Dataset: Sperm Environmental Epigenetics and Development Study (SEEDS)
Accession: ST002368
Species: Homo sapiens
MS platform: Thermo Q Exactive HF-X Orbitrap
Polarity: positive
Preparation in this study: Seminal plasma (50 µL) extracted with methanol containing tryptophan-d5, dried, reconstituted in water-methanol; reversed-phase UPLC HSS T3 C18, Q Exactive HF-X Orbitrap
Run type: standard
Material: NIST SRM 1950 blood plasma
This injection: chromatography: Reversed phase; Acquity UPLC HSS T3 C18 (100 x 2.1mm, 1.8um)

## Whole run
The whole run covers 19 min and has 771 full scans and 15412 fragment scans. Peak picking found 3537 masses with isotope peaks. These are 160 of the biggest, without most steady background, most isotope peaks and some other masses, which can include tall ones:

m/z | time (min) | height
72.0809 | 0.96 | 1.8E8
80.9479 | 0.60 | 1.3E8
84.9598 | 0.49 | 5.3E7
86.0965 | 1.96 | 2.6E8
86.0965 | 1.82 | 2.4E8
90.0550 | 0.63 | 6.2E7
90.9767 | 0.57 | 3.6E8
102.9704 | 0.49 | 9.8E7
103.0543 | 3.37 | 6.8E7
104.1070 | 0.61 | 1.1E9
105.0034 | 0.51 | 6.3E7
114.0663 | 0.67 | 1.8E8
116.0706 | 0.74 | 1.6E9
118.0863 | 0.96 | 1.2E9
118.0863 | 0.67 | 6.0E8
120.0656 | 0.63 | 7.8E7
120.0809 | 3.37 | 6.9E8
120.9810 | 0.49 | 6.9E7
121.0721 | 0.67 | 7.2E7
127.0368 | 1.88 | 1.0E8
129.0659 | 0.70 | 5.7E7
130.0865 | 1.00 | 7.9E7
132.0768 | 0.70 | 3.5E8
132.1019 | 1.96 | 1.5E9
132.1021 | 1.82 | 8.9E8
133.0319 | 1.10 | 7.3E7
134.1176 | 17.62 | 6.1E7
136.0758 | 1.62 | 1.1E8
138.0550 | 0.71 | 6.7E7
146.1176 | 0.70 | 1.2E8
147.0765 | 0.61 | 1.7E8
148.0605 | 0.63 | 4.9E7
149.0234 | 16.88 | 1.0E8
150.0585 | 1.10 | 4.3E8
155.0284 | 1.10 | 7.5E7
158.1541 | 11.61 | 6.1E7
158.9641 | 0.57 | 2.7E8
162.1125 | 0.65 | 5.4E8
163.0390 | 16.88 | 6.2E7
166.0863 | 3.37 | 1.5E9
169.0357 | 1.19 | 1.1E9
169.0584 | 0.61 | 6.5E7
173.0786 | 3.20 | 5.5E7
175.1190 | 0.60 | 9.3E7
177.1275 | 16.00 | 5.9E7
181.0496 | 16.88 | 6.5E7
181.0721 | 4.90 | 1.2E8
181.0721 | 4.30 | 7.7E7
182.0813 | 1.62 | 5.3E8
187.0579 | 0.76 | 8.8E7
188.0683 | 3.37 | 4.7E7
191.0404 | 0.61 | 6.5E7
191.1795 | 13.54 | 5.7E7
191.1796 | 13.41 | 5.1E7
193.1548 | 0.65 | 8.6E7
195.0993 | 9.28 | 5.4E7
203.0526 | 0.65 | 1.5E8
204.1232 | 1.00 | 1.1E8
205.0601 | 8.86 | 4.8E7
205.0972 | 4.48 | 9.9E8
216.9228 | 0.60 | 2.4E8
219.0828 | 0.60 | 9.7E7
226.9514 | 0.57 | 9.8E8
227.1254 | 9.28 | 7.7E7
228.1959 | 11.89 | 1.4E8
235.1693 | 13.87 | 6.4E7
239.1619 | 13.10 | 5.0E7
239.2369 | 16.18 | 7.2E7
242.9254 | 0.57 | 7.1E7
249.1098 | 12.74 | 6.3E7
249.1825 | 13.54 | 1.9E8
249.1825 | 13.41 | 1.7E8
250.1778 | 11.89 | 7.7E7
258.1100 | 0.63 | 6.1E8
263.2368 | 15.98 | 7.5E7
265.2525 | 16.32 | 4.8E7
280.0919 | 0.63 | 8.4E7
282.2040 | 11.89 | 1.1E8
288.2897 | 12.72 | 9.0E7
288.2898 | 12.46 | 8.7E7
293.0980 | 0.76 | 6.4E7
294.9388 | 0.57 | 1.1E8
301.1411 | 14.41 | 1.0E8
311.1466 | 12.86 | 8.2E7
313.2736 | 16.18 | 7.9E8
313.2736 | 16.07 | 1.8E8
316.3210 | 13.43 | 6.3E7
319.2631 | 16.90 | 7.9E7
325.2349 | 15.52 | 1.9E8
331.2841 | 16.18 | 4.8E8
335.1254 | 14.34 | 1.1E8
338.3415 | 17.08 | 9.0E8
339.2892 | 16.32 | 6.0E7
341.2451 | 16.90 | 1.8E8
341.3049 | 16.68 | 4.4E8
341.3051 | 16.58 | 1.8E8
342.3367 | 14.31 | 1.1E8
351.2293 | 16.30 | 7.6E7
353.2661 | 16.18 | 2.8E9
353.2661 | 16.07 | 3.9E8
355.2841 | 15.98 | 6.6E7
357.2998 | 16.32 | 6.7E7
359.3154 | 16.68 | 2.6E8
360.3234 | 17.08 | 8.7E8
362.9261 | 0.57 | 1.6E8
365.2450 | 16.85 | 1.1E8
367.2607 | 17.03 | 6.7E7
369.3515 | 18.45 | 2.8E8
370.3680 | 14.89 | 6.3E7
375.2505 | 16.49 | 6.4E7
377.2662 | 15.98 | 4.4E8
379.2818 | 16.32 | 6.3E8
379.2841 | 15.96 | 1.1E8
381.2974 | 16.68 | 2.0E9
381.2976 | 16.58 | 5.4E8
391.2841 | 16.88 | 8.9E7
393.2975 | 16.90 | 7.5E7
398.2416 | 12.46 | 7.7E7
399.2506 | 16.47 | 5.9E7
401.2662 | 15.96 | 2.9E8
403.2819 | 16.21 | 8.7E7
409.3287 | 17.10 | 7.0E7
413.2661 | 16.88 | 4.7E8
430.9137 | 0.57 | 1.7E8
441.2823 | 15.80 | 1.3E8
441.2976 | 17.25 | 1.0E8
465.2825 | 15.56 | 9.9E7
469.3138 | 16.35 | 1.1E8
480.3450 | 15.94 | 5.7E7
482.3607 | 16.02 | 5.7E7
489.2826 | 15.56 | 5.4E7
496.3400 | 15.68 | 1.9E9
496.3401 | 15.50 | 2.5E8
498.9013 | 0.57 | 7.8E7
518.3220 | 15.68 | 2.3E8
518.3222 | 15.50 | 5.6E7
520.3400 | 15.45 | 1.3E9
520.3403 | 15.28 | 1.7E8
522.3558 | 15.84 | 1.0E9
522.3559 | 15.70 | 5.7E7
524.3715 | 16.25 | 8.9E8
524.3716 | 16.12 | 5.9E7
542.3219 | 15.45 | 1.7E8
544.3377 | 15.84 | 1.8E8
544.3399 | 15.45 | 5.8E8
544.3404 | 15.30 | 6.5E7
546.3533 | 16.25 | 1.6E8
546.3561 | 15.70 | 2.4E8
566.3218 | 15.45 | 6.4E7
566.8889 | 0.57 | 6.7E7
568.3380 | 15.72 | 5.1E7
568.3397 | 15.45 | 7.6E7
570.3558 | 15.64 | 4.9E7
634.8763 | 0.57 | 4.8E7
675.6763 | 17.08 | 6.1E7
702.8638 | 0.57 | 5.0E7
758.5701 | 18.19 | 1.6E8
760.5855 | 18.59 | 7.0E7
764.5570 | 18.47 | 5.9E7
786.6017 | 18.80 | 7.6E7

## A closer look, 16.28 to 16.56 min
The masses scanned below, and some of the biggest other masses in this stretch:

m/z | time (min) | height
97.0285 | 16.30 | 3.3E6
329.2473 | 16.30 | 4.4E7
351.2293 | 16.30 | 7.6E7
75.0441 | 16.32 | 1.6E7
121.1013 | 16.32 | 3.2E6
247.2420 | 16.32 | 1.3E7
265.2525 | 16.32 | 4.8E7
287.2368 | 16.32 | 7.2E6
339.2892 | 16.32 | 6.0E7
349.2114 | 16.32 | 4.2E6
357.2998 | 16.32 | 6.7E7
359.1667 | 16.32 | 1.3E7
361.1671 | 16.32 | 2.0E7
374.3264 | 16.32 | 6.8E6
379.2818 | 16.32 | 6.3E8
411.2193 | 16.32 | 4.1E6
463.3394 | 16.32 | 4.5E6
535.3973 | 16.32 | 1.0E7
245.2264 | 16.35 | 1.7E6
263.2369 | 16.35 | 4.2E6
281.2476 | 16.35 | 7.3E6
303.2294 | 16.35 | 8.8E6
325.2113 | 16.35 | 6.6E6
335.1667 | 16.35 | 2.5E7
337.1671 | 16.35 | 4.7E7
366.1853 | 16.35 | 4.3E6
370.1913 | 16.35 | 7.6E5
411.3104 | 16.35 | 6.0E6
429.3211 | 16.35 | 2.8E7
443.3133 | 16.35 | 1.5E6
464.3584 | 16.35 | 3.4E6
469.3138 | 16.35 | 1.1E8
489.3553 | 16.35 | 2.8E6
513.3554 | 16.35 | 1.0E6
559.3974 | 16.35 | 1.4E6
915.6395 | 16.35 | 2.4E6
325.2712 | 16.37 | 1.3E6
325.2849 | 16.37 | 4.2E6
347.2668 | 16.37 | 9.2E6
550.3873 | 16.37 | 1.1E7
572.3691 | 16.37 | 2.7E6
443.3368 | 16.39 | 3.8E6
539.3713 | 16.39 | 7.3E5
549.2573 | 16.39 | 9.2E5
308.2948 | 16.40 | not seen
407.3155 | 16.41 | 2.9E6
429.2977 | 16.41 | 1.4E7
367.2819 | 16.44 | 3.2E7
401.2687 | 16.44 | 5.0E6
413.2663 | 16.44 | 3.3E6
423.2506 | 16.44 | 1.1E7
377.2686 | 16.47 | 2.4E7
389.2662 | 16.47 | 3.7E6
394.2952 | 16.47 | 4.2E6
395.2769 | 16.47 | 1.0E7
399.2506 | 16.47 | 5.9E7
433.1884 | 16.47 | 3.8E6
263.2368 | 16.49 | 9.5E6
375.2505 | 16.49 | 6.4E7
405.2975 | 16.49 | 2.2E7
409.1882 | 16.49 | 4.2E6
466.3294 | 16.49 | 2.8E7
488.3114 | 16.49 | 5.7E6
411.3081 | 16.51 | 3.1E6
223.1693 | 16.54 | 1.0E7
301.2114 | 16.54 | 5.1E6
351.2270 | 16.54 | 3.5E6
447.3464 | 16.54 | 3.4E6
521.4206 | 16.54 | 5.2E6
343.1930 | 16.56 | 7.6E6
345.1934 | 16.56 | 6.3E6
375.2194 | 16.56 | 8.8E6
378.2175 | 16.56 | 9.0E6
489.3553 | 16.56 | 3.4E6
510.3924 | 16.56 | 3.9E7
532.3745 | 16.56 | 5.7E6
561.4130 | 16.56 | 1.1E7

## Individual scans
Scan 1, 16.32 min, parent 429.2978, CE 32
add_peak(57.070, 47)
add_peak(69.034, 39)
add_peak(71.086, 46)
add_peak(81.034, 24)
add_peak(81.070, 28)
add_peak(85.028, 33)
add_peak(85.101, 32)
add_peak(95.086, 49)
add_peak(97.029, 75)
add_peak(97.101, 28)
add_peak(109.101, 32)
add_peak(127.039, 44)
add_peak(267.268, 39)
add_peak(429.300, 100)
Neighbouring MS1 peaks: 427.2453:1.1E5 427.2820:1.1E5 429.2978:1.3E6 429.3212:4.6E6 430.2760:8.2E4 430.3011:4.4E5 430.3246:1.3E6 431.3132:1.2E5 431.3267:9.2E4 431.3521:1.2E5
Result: Formula candidates: C25H42NaO4+ 0.67. The first would be C25H42O4 as [M+Na]+. If C25H42NaO4+: fragments: 267.268 C18H35O+, 127.039 C6H7O3+, 109.101 C8H13+, 97.101 C7H13+, 97.029 C5H5O2+, 95.086 C7H11+, 85.101 C6H13+, 85.028 C4H5O2+, 81.070 C6H9+, 81.034 C5H5O+, 71.086 C5H11+, 69.034 C4H5O+, 57.070 C4H9+. The spectrum may be mixed.

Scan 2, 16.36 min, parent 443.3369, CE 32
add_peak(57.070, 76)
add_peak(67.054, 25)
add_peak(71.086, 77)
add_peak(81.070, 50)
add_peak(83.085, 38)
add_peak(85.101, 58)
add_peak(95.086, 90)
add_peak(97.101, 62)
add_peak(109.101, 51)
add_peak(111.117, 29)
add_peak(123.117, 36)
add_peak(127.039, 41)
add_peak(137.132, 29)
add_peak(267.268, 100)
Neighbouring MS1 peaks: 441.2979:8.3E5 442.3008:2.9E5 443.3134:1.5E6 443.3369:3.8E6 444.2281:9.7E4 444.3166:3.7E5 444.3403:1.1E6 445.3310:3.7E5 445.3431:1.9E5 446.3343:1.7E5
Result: Tentative composition C25H47O6+. Estimated probability 0.53.
Peak assignments: 57.070 = C4H9+; 67.054 = C5H7+; 71.086 = C5H11+; 81.070 = C6H9+; 83.085 = C6H11+; 85.101 = C6H13+; 95.086 = C7H11+; 97.101 = C7H13+; 109.101 = C8H13+; 111.117 = C8H15+; 123.117 = C9H15+; 127.039 = C6H7O3+; 137.132 = C10H17+; 267.268 = C18H35O+ (loss of C7H12O5)

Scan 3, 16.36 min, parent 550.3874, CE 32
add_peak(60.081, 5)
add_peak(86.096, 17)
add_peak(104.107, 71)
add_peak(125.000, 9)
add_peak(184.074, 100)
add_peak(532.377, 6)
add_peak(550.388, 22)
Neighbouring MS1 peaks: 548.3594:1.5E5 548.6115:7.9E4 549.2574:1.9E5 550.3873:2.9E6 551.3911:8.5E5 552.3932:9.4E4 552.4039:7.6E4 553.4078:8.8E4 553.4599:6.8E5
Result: Level 3: LPC 20:1 | C28H56NO7P | [M+H]+.
Peak assignments: 60.081 = C3H10N+; 86.096 = C5H12N+; 104.107 = C5H14NO+; 125.000 = C2H6O4P+; 184.074 = C5H15NO4P+; 532.377 = C28H55NO6P+ (loss of H2O); 550.388 = C28H57NO7P+ (precursor)

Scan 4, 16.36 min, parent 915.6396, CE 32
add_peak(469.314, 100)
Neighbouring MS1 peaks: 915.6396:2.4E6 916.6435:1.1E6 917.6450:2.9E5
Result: Ion C48H92NaO14+, likely [2M+Na]+ of C24H46O7; structure open. This ion alone may not settle the call. Estimated probability 0.82.
Peak assignments: 469.314 = C24H46NaO7+

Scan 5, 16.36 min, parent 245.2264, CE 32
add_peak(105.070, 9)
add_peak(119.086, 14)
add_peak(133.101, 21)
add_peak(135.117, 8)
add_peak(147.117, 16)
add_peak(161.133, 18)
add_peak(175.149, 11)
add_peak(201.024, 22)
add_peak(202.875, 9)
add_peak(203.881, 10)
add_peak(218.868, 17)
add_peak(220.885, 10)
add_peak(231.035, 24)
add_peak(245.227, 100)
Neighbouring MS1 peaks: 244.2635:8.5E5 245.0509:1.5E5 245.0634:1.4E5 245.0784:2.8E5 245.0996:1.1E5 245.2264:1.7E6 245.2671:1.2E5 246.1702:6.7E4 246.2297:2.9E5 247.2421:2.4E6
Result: Composition C18H29+; not identified further. This ion alone may not settle the call. Estimated probability 0.98.
Peak assignments: 105.070 = C8H9+ (loss of C10H20); 119.086 = C9H11+ (loss of C9H18); 133.101 = C10H13+ (loss of C8H16); 135.117 = C10H15+ (loss of C8H14); 147.117 = C11H15+ (loss of C7H14); 161.133 = C12H17+ (loss of C6H12); 175.149 = C13H19+ (loss of C5H10); 245.227 = C18H29+ (precursor)

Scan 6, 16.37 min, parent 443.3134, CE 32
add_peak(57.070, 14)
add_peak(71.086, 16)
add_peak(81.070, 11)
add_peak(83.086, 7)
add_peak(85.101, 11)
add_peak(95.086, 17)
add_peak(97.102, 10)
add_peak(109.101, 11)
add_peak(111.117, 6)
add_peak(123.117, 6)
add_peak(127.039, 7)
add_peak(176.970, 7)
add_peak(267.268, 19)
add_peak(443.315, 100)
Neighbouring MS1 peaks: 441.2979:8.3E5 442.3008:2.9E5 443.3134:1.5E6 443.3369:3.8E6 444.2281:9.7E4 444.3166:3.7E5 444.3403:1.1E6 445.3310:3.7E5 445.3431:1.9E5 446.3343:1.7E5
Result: By mass alone: 127.039 C6H7O3+, 123.117 C9H15+, 111.117 C8H15+, 109.101 C8H13+, 97.102 C7H13+, 95.086 C7H11+, 85.101 C6H13+, 83.086 C6H11+, 81.070 C6H9+, 71.086 C5H11+, 57.070 C4H9+. Formula candidates: C26H44NaO4+ 0.48. The spectrum may be mixed.

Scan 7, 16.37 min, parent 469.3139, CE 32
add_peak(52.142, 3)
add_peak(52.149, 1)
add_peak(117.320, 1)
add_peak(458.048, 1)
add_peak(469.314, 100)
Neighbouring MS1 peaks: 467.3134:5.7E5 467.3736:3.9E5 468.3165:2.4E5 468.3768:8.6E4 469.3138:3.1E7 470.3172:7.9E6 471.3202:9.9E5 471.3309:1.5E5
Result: Comes out with scan 4, and together they fit one molecule, C24H46O7, as [2M+Na]+ there and [M+Na]+ here. That would make the ion C24H46NaO7+.

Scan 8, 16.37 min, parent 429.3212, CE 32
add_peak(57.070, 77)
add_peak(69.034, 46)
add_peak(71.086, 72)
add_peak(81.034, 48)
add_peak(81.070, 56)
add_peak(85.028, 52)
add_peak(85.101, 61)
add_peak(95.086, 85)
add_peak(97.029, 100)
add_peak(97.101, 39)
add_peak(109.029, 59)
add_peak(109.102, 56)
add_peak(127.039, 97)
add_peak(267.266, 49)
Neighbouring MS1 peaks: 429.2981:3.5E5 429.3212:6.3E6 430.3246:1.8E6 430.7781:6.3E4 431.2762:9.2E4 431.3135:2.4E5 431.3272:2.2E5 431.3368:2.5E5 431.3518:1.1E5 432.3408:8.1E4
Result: Elutes with scan 4, and together they fit one molecule, C24H46O7, as [2M+Na]+ there and [M+H-H2O]+ here. So this ion is probably C24H45O6+.
Peak assignments: 57.070 = C4H9+; 69.034 = C4H5O+; 71.086 = C5H11+; 81.034 = C5H5O+; 81.070 = C6H9+; 85.028 = C4H5O2+; 85.101 = C6H13+; 95.086 = C7H11+; 97.029 = C5H5O2+; 97.101 = C7H13+; 109.029 = C6H5O2+; 109.102 = C8H13+; 127.039 = C6H7O3+

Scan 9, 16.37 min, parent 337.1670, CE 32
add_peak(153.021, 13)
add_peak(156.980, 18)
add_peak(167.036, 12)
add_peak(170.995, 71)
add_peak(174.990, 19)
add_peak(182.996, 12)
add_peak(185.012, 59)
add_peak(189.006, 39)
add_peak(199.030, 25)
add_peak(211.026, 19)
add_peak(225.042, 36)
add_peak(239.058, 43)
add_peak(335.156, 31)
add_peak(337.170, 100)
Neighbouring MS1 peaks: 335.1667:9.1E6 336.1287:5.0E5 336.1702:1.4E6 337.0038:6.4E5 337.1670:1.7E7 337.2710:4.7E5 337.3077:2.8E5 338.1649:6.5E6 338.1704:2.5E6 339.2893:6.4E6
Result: Likely metal adduct ion. This scan alone may not settle the call. Estimated probability 0.86.

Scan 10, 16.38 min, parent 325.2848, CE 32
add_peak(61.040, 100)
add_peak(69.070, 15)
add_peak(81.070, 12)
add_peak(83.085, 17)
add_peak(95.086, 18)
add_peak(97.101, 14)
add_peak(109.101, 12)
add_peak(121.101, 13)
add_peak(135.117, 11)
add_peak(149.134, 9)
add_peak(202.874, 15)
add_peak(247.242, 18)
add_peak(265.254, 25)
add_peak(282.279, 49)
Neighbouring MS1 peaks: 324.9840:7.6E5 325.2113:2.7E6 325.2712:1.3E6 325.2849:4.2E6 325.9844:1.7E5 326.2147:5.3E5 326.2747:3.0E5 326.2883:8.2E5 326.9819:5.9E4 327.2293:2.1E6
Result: Tentatively N-carbamoyloctadec-9-enamide, CCCCCCCCC=CCCCCCCCC(=O)NC(N)=O or a related isomer (C19H36N2O2, [M+H]+). Estimated probability 0.60. Likely class: Carboximidic acids and derivatives. The spectrum may be mixed.
Peak assignments: 69.070 = C5H9+; 81.070 = C6H9+; 83.085 = C6H11+; 95.086 = C7H11+; 97.101 = C7H13+; 109.101 = C8H13+; 121.101 = C9H13+; 135.117 = C10H15+ (loss of C9H22N2O2); 247.242 = C18H31+ (loss of CH6N2O2); 265.254 = C18H33O+ (loss of CH4N2O); 282.279 = C18H36NO+ (loss of HNCO)

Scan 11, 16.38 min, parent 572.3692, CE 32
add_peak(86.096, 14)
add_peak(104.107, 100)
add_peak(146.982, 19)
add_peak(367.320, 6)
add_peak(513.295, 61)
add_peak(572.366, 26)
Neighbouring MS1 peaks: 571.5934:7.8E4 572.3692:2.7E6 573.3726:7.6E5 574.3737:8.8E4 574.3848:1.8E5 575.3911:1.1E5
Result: Elutes with scan 3, and the two masses fit one molecule, C28H56NO7P, as [M+H]+ there and [M+Na]+ here. That would make the ion C28H56NNaO7P+.
Peak assignments: 86.096 = C5H12N+; 104.107 = C5H14NO+; 146.982 = C2H5NaO4P+; 367.320 = C23H43O3+; 513.295 = C25H47NaO7P+ (loss of C3H9N); 572.366 = C28H56NNaO7P+ (precursor)

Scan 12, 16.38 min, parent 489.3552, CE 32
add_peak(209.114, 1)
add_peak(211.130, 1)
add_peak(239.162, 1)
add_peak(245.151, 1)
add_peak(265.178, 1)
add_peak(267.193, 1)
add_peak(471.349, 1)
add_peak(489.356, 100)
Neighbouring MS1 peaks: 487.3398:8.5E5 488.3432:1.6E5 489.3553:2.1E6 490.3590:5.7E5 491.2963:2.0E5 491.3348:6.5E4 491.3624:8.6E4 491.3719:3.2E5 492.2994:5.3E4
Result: Ion C28H50NaO5+, likely [M+Na]+ of C28H50O5; structure open. Estimated probability 0.73.
Peak assignments: 209.114 = C10H18NaO3+; 211.130 = C10H20NaO3+; 239.162 = C12H24NaO3+; 245.151 = C14H22NaO2+; 265.178 = C14H26NaO3+; 267.193 = C14H28NaO3+; 489.356 = C28H50NaO5+ (precursor)

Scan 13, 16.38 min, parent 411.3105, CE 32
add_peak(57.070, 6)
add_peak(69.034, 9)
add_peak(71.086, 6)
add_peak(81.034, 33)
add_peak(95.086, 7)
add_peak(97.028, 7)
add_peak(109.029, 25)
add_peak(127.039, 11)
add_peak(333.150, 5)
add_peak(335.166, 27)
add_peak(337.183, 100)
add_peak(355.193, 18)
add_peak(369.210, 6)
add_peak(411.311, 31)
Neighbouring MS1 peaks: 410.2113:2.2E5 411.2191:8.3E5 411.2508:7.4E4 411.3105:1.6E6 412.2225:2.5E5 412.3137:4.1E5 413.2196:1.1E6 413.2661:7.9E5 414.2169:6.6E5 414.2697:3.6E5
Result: Comes out with scan 4, and the two masses fit one molecule, C24H46O7, as [2M+Na]+ there and [M+H-2H2O]+ here. So this ion is probably C24H43O5+.

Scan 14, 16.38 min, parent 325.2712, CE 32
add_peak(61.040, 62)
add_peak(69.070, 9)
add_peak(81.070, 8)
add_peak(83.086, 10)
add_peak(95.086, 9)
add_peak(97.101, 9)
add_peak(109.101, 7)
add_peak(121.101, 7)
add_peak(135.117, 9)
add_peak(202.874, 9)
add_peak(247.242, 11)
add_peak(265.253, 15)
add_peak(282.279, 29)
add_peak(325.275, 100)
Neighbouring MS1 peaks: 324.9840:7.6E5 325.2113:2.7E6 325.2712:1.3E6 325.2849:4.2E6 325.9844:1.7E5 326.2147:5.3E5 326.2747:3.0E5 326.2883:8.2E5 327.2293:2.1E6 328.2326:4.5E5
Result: By mass alone: 121.101 C9H13+, 109.101 C8H13+, 97.101 C7H13+, 95.086 C7H11+, 83.086 C6H11+, 81.070 C6H9+, 69.070 C5H9+. The spectrum may be mixed.

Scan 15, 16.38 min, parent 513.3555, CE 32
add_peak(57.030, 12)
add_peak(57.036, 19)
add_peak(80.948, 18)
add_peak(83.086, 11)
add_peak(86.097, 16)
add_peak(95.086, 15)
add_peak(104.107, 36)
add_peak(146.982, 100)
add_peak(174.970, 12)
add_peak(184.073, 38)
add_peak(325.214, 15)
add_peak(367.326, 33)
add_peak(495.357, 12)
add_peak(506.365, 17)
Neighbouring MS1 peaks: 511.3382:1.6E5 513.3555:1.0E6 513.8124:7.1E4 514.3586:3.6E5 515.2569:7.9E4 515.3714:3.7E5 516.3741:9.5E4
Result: By mass alone: 104.107 C5H14NO+, 86.097 C5H12N+, 83.086 C6H11+. Possible markers: 104.107 (choline).

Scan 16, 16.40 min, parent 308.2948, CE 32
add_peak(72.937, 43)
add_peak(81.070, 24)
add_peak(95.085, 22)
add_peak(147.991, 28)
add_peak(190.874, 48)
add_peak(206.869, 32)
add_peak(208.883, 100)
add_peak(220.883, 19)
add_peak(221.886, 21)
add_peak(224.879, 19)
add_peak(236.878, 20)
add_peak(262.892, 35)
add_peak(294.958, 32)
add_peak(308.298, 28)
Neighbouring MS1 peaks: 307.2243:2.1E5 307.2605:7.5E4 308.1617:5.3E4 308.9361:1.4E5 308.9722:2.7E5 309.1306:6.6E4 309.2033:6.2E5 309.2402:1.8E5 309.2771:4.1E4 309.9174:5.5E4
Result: Composition C20H38NO+; not identified further. This ion alone may not settle the call. Much of the strong signal is not assigned to this ion.

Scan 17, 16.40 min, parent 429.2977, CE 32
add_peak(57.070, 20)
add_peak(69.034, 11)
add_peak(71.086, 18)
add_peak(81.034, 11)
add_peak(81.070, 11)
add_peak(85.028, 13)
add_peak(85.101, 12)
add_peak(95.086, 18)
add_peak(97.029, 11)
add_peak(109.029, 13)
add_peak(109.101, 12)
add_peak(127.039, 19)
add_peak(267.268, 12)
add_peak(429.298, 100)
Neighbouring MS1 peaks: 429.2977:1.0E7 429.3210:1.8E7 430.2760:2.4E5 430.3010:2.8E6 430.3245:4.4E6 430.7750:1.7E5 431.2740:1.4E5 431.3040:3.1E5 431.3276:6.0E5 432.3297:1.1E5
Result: Formula candidates: C25H42NaO4+ 0.73. The first would be C25H42O4 as [M+Na]+. If C25H42NaO4+: assigned ions: 267.268 C18H35O+, 127.039 C6H7O3+, 109.101 C8H13+, 109.029 C6H5O2+, 97.029 C5H5O2+, 95.086 C7H11+, 85.101 C6H13+, 85.028 C4H5O2+, 81.070 C6H9+, 81.034 C5H5O+, 71.086 C5H11+, 69.034 C4H5O+, 57.070 C4H9+. The spectrum may be mixed.

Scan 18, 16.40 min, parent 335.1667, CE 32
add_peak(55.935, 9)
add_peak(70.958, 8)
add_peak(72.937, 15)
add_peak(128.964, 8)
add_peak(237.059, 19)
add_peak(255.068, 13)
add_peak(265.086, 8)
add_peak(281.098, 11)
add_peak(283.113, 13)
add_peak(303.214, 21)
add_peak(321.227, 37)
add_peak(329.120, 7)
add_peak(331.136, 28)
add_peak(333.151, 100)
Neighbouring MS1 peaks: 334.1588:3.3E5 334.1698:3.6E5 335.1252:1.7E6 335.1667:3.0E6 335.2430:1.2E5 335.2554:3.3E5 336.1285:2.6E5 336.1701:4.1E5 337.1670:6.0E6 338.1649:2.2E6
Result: No confident match or formula.

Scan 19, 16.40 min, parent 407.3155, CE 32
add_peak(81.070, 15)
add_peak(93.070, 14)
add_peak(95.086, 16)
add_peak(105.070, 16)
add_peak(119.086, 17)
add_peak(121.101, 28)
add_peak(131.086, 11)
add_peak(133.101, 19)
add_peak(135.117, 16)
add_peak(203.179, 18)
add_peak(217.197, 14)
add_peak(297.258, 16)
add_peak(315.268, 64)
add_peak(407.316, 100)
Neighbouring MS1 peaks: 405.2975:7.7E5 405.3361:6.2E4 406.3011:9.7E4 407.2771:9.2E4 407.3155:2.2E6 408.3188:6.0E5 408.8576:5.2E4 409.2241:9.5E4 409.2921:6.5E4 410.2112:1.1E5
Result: Ion C25H43O4+, likely [M+H]+ of C25H42O4; structure open. Estimated probability 0.99.
Peak assignments: 81.070 = C6H9+; 93.070 = C7H9+; 95.086 = C7H11+; 105.070 = C8H9+; 119.086 = C9H11+; 121.101 = C9H13+; 131.086 = C10H11+; 133.101 = C10H13+; 135.117 = C10H15+; 203.179 = C15H23+; 297.258 = C22H33+; 315.268 = C22H35O+ (loss of C3H8O3); 407.316 = C25H43O4+ (precursor)

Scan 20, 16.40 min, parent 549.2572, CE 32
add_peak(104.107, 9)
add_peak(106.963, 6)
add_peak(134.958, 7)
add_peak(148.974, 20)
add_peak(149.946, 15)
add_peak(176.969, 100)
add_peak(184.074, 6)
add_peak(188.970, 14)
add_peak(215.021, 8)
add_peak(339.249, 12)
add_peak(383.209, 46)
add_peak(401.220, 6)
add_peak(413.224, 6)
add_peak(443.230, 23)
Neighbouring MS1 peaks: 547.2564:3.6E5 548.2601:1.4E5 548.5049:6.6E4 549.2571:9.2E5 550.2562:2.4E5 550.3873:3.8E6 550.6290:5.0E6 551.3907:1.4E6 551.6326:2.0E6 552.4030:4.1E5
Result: By mass alone: 104.107 C5H14NO+.

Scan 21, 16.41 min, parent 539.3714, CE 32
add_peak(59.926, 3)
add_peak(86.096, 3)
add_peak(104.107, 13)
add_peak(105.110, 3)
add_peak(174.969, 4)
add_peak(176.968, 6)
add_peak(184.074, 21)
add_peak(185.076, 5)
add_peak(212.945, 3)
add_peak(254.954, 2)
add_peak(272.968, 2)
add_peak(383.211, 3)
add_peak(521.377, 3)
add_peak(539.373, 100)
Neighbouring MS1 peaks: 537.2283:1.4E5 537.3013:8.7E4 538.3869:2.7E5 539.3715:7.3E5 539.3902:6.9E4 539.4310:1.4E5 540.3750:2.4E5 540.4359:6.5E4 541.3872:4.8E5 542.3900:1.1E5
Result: By mass alone: 104.107 C5H14NO+, 86.096 C5H12N+. Possible markers: 104.107 (choline).

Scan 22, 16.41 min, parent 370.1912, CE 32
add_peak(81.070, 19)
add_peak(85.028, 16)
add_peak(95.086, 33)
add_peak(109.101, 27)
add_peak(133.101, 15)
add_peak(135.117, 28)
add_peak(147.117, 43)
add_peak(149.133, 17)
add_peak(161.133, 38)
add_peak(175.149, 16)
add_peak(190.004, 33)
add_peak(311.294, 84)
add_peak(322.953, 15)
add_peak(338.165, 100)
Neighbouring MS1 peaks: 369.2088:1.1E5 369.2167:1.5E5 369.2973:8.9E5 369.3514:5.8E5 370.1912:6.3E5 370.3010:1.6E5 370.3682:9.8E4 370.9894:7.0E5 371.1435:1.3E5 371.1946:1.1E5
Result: Mass differences fit CH4O to 338.165. By mass alone: 161.133 C12H17+, 149.133 C11H17+, 147.117 C11H15+, 135.117 C10H15+, 133.101 C10H13+, 109.101 C8H13+, 95.086 C7H11+, 85.028 C4H5O2+, 81.070 C6H9+.

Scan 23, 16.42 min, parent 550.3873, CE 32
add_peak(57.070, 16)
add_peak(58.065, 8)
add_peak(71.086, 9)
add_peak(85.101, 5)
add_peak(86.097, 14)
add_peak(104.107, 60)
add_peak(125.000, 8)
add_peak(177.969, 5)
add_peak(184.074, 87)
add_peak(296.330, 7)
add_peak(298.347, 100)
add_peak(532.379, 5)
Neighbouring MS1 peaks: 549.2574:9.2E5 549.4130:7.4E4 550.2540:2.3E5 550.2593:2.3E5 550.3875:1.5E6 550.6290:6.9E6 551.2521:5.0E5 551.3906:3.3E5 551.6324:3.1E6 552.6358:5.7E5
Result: Tentative composition C28H57NO7P+. Estimated probability 0.73. The spectrum may be mixed.
Peak assignments: 57.070 = C4H9+; 58.065 = C3H8N+; 71.086 = C5H11+; 85.101 = C6H13+; 86.097 = C5H12N+; 104.107 = C5H14NO+; 125.000 = C2H6O4P+; 184.074 = C5H15NO4P+; 298.347 = C20H44N+; 532.379 = C28H55NO6P+ (loss of H2O)

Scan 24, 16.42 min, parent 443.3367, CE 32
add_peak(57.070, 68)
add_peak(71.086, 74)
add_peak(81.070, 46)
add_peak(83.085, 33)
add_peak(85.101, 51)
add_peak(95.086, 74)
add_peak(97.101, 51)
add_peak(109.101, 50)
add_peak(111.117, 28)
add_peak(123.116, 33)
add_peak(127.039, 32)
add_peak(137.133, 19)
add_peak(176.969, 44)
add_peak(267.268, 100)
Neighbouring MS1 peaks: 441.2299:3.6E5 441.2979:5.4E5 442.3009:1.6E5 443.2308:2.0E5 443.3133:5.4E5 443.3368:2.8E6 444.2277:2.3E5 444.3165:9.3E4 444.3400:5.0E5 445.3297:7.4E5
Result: Tentative composition C25H47O6+. Estimated probability 0.53.
Peak assignments: 57.070 = C4H9+; 71.086 = C5H11+; 81.070 = C6H9+; 83.085 = C6H11+; 85.101 = C6H13+; 95.086 = C7H11+; 97.101 = C7H13+; 109.101 = C8H13+; 111.117 = C8H15+; 123.116 = C9H15+; 127.039 = C6H7O3+; 137.133 = C10H17+; 267.268 = C18H35O+ (loss of C7H12O5)

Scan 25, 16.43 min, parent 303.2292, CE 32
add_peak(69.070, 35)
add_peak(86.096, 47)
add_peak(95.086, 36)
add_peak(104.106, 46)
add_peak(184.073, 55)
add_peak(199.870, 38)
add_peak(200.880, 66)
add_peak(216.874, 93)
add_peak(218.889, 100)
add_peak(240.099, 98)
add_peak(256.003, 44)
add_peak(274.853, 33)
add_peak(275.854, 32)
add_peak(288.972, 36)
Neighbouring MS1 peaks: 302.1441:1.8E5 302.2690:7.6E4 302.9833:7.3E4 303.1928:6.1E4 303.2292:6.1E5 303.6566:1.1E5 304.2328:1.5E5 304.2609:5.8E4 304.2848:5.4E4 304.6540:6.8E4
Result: By mass alone: 95.086 C7H11+, 86.096 C5H12N+, 69.070 C5H9+.

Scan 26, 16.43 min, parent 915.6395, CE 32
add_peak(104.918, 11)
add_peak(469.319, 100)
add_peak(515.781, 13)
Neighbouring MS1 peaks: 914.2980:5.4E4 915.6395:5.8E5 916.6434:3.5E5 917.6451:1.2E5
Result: Composition C48H92NaO14+; not identified further. This ion alone may not settle the call.

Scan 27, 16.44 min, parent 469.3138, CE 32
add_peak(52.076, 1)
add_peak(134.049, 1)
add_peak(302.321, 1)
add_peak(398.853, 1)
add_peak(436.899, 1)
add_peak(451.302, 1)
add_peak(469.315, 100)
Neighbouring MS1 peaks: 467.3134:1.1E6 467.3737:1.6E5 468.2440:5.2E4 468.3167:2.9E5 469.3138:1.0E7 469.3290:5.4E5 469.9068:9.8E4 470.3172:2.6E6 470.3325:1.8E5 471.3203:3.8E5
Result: Comes out with scan 4, and together they fit one molecule, C24H46O7, as [2M+Na]+ there and [M+Na]+ here. That would make the ion C24H46NaO7+.

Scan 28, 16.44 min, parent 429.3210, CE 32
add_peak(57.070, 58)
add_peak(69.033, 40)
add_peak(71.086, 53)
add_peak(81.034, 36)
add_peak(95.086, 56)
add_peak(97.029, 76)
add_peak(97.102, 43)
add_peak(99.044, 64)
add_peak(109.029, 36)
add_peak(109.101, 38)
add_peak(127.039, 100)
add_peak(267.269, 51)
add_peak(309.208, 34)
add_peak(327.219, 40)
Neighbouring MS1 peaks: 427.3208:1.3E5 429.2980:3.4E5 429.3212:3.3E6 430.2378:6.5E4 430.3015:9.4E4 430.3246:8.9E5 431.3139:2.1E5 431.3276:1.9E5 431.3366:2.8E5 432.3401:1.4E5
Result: Elutes with scan 4, and the two masses fit one molecule, C24H46O7, as [2M+Na]+ there and [M+H-H2O]+ here. That would make the ion C24H45O6+.
Peak assignments: 57.070 = C4H9+; 69.033 = C4H5O+; 71.086 = C5H11+; 81.034 = C5H5O+; 95.086 = C7H11+; 97.029 = C5H5O2+; 97.102 = C7H13+; 99.044 = C5H7O2+; 109.029 = C6H5O2+; 109.101 = C8H13+; 127.039 = C6H7O3+; 267.269 = C18H35O+ (loss of C6H10O5)

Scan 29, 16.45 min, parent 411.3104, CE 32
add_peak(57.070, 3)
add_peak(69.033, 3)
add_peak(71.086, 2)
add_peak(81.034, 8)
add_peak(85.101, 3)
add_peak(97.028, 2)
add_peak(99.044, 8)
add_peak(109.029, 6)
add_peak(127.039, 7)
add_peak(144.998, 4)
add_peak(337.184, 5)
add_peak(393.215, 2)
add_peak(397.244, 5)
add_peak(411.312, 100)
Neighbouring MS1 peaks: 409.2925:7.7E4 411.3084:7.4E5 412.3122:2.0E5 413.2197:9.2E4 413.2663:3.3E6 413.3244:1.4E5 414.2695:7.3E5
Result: Comes out with scan 4, and the two masses fit one molecule, C24H46O7, as [2M+Na]+ there and [M+H-2H2O]+ here. That would make the ion C24H43O5+.
Peak assignments: 57.070 = C4H9+; 69.033 = C4H5O+; 71.086 = C5H11+; 81.034 = C5H5O+; 85.101 = C6H13+; 97.028 = C5H5O2+; 99.044 = C5H7O2+; 109.029 = C6H5O2+; 127.039 = C6H7O3+; 411.312 = C24H43O5+ (precursor)

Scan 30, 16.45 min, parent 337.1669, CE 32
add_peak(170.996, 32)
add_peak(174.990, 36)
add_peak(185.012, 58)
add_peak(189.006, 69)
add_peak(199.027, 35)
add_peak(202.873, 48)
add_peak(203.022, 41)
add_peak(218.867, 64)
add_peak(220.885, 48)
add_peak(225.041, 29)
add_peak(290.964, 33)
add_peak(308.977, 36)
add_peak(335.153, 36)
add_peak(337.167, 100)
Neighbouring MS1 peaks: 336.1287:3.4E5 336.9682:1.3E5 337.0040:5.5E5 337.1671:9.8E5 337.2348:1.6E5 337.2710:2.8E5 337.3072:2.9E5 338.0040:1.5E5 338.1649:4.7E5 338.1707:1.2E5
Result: Likely metal adduct ion. This scan alone may not settle the call. Estimated probability 0.86. The spectrum may be mixed.

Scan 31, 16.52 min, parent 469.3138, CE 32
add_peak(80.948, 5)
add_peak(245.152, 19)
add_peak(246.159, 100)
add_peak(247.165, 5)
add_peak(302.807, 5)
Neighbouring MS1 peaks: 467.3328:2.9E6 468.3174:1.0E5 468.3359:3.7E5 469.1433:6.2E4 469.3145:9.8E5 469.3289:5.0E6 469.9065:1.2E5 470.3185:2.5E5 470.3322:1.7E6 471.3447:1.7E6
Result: Elutes with scan 4, and together they fit one molecule, C24H46O7, as [2M+Na]+ there and [M+Na]+ here. That would make the ion C24H46NaO7+.

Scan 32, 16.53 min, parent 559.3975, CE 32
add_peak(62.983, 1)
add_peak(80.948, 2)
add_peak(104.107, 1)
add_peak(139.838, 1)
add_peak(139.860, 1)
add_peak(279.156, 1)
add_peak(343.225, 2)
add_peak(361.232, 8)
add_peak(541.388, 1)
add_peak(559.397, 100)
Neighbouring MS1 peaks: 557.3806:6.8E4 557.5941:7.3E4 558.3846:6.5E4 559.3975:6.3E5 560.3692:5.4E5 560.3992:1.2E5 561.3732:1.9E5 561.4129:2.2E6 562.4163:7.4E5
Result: Mass differences fit H2O to 541.388. By mass alone: 104.107 C5H14NO+. Possible markers: 104.107 (choline).

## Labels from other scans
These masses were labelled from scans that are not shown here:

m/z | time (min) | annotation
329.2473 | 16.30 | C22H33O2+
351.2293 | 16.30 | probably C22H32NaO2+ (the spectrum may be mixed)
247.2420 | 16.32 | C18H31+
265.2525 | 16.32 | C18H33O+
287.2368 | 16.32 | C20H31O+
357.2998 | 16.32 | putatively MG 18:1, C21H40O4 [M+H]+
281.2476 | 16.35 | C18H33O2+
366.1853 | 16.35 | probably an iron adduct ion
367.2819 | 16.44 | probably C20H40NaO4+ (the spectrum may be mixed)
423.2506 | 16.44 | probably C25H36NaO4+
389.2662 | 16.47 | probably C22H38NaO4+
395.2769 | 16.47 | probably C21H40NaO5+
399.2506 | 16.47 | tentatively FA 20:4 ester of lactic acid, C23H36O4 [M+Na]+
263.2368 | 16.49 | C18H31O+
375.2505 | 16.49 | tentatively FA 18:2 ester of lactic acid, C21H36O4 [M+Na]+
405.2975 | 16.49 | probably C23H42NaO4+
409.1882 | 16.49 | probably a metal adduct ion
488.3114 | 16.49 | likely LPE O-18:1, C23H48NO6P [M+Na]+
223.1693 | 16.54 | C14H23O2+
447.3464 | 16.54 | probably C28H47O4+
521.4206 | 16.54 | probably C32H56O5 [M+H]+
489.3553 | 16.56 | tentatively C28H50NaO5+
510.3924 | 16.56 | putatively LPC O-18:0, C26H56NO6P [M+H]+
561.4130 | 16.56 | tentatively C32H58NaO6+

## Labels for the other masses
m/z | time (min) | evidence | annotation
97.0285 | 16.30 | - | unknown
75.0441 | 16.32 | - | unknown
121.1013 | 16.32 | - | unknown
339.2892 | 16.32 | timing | probably [M+H-H2O]+ of the molecule that gives 357.2998 (putatively MG 18:1)
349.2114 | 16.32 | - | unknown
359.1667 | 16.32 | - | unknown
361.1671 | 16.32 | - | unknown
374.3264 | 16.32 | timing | probably [M+NH4]+ of the molecule that gives 357.2998 (putatively MG 18:1)
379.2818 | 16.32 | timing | probably [M+Na]+ of the molecule that gives 357.2998 (putatively MG 18:1)
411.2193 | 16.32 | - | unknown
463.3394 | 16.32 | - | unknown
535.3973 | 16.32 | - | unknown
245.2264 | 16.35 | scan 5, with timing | probably [M+H-2H2O]+ of the molecule that gives 281.2476 (C18H32O2)
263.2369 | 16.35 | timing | probably [M+H-H2O]+ of the molecule that gives 281.2476 (C18H32O2)
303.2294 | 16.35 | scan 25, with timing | probably [M+Na]+ of the molecule that gives 281.2476 (C18H32O2)
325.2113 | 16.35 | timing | probably [M+2Na-H]+ of the molecule that gives 281.2476 (C18H32O2)
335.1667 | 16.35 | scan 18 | unknown
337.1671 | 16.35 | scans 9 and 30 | probably a metal adduct ion
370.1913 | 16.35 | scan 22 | unknown
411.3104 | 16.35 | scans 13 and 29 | tentatively C24H43O5+ (the spectrum may be mixed)
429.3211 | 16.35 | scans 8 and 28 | C24H45O6+
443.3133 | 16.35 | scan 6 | unknown
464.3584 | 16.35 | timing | probably [M+NH4]+ of the molecule that gives 469.3138 (C24H46O7)
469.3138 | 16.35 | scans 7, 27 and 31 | probably C24H46O7 [M+Na]+ (the spectrum may be mixed)
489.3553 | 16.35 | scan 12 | probably C28H50O5 [M+Na]+
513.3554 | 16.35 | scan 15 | unknown
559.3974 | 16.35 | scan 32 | unknown
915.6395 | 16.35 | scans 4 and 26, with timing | probably [2M+Na]+ of the molecule that gives 469.3138 (C24H46O7)
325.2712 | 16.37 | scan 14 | unknown
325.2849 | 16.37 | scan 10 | tentatively N-carbamoyloctadec-9-enamide or an isomer, C19H36N2O2 [M+H]+ (the spectrum may be mixed)
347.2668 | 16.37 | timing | probably [M+Na]+ of the molecule that gives 325.2849 (tentatively N-carbamoyloctadec-9-enamide or an isomer)
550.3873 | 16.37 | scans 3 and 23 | LPC 20:1, C28H56NO7P [M+H]+
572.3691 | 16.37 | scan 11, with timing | probably [M+Na]+ of the molecule that gives 550.3873 (LPC 20:1)
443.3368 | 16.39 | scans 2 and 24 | tentatively C25H47O6+
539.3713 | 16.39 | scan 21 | unknown
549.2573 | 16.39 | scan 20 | unknown
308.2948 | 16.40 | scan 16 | probably C20H38NO+ (the spectrum may be mixed) (not in the survey scan, so doubtful)
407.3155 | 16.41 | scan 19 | probably C25H42O4 [M+H]+
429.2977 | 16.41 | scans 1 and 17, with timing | probably [M+Na]+ of the molecule that gives 407.3155 (C25H42O4)
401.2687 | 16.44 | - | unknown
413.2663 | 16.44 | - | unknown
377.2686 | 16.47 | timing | probably [M+H]+ of the molecule that gives 399.2506 (tentatively FA 20:4 ester of lactic acid)
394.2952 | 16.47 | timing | probably [M+NH4]+ of the molecule that gives 399.2506 (tentatively FA 20:4 ester of lactic acid)
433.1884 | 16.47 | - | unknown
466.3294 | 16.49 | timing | probably [M+H]+ of the molecule that gives 488.3114 (likely LPE O-18:1)
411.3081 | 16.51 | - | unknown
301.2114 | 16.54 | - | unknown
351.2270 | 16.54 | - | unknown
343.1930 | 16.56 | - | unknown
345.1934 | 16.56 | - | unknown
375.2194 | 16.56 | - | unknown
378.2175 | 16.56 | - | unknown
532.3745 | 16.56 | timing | probably [M+Na]+ of the molecule that gives 510.3924 (putatively LPC O-18:0)

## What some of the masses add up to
- At 16.32 min, 4 masses probably come from one molecule, putatively MG 18:1 (C21H40O4): 357.2998 [M+H]+, 379.2818 [M+Na]+, 374.3264 [M+NH4]+ and 339.2892 [M+H-H2O]+.
- At 16.35 min, 3 masses probably come from one molecule, C24H46O7: 469.3138 [M+Na]+, 464.3584 [M+NH4]+ and 915.6395 [2M+Na]+.
- At 16.35 min, 5 masses probably come from one molecule, C18H32O2: 281.2476 [M+H]+, 303.2294 [M+Na]+, 263.2369 [M+H-H2O]+, 245.2264 [M+H-2H2O]+ and 325.2113 [M+2Na-H]+.
- At 16.37 min, 2 masses probably come from one molecule, LPC 20:1 (C28H56NO7P): 550.3873 [M+H]+ and 572.3691 [M+Na]+.
- At 16.37 min, 2 masses probably come from one molecule, tentatively N-carbamoyloctadec-9-enamide or an isomer (C19H36N2O2): 325.2849 [M+H]+ and 347.2668 [M+Na]+.
- At 16.41 min, 2 masses probably come from one molecule, C25H42O4: 407.3155 [M+H]+ and 429.2977 [M+Na]+.
- At 16.47 min, 3 masses probably come from one molecule, tentatively FA 20:4 ester of lactic acid (C23H36O4): 399.2506 [M+Na]+, 377.2686 [M+H]+ and 394.2952 [M+NH4]+.
- At 16.49 min, 2 masses probably come from one molecule, likely LPE O-18:1 (C23H48NO6P): 488.3114 [M+Na]+ and 466.3294 [M+H]+.
- At 16.56 min, 2 masses probably come from one molecule, putatively LPC O-18:0 (C26H56NO6P): 510.3924 [M+H]+ and 532.3745 [M+Na]+.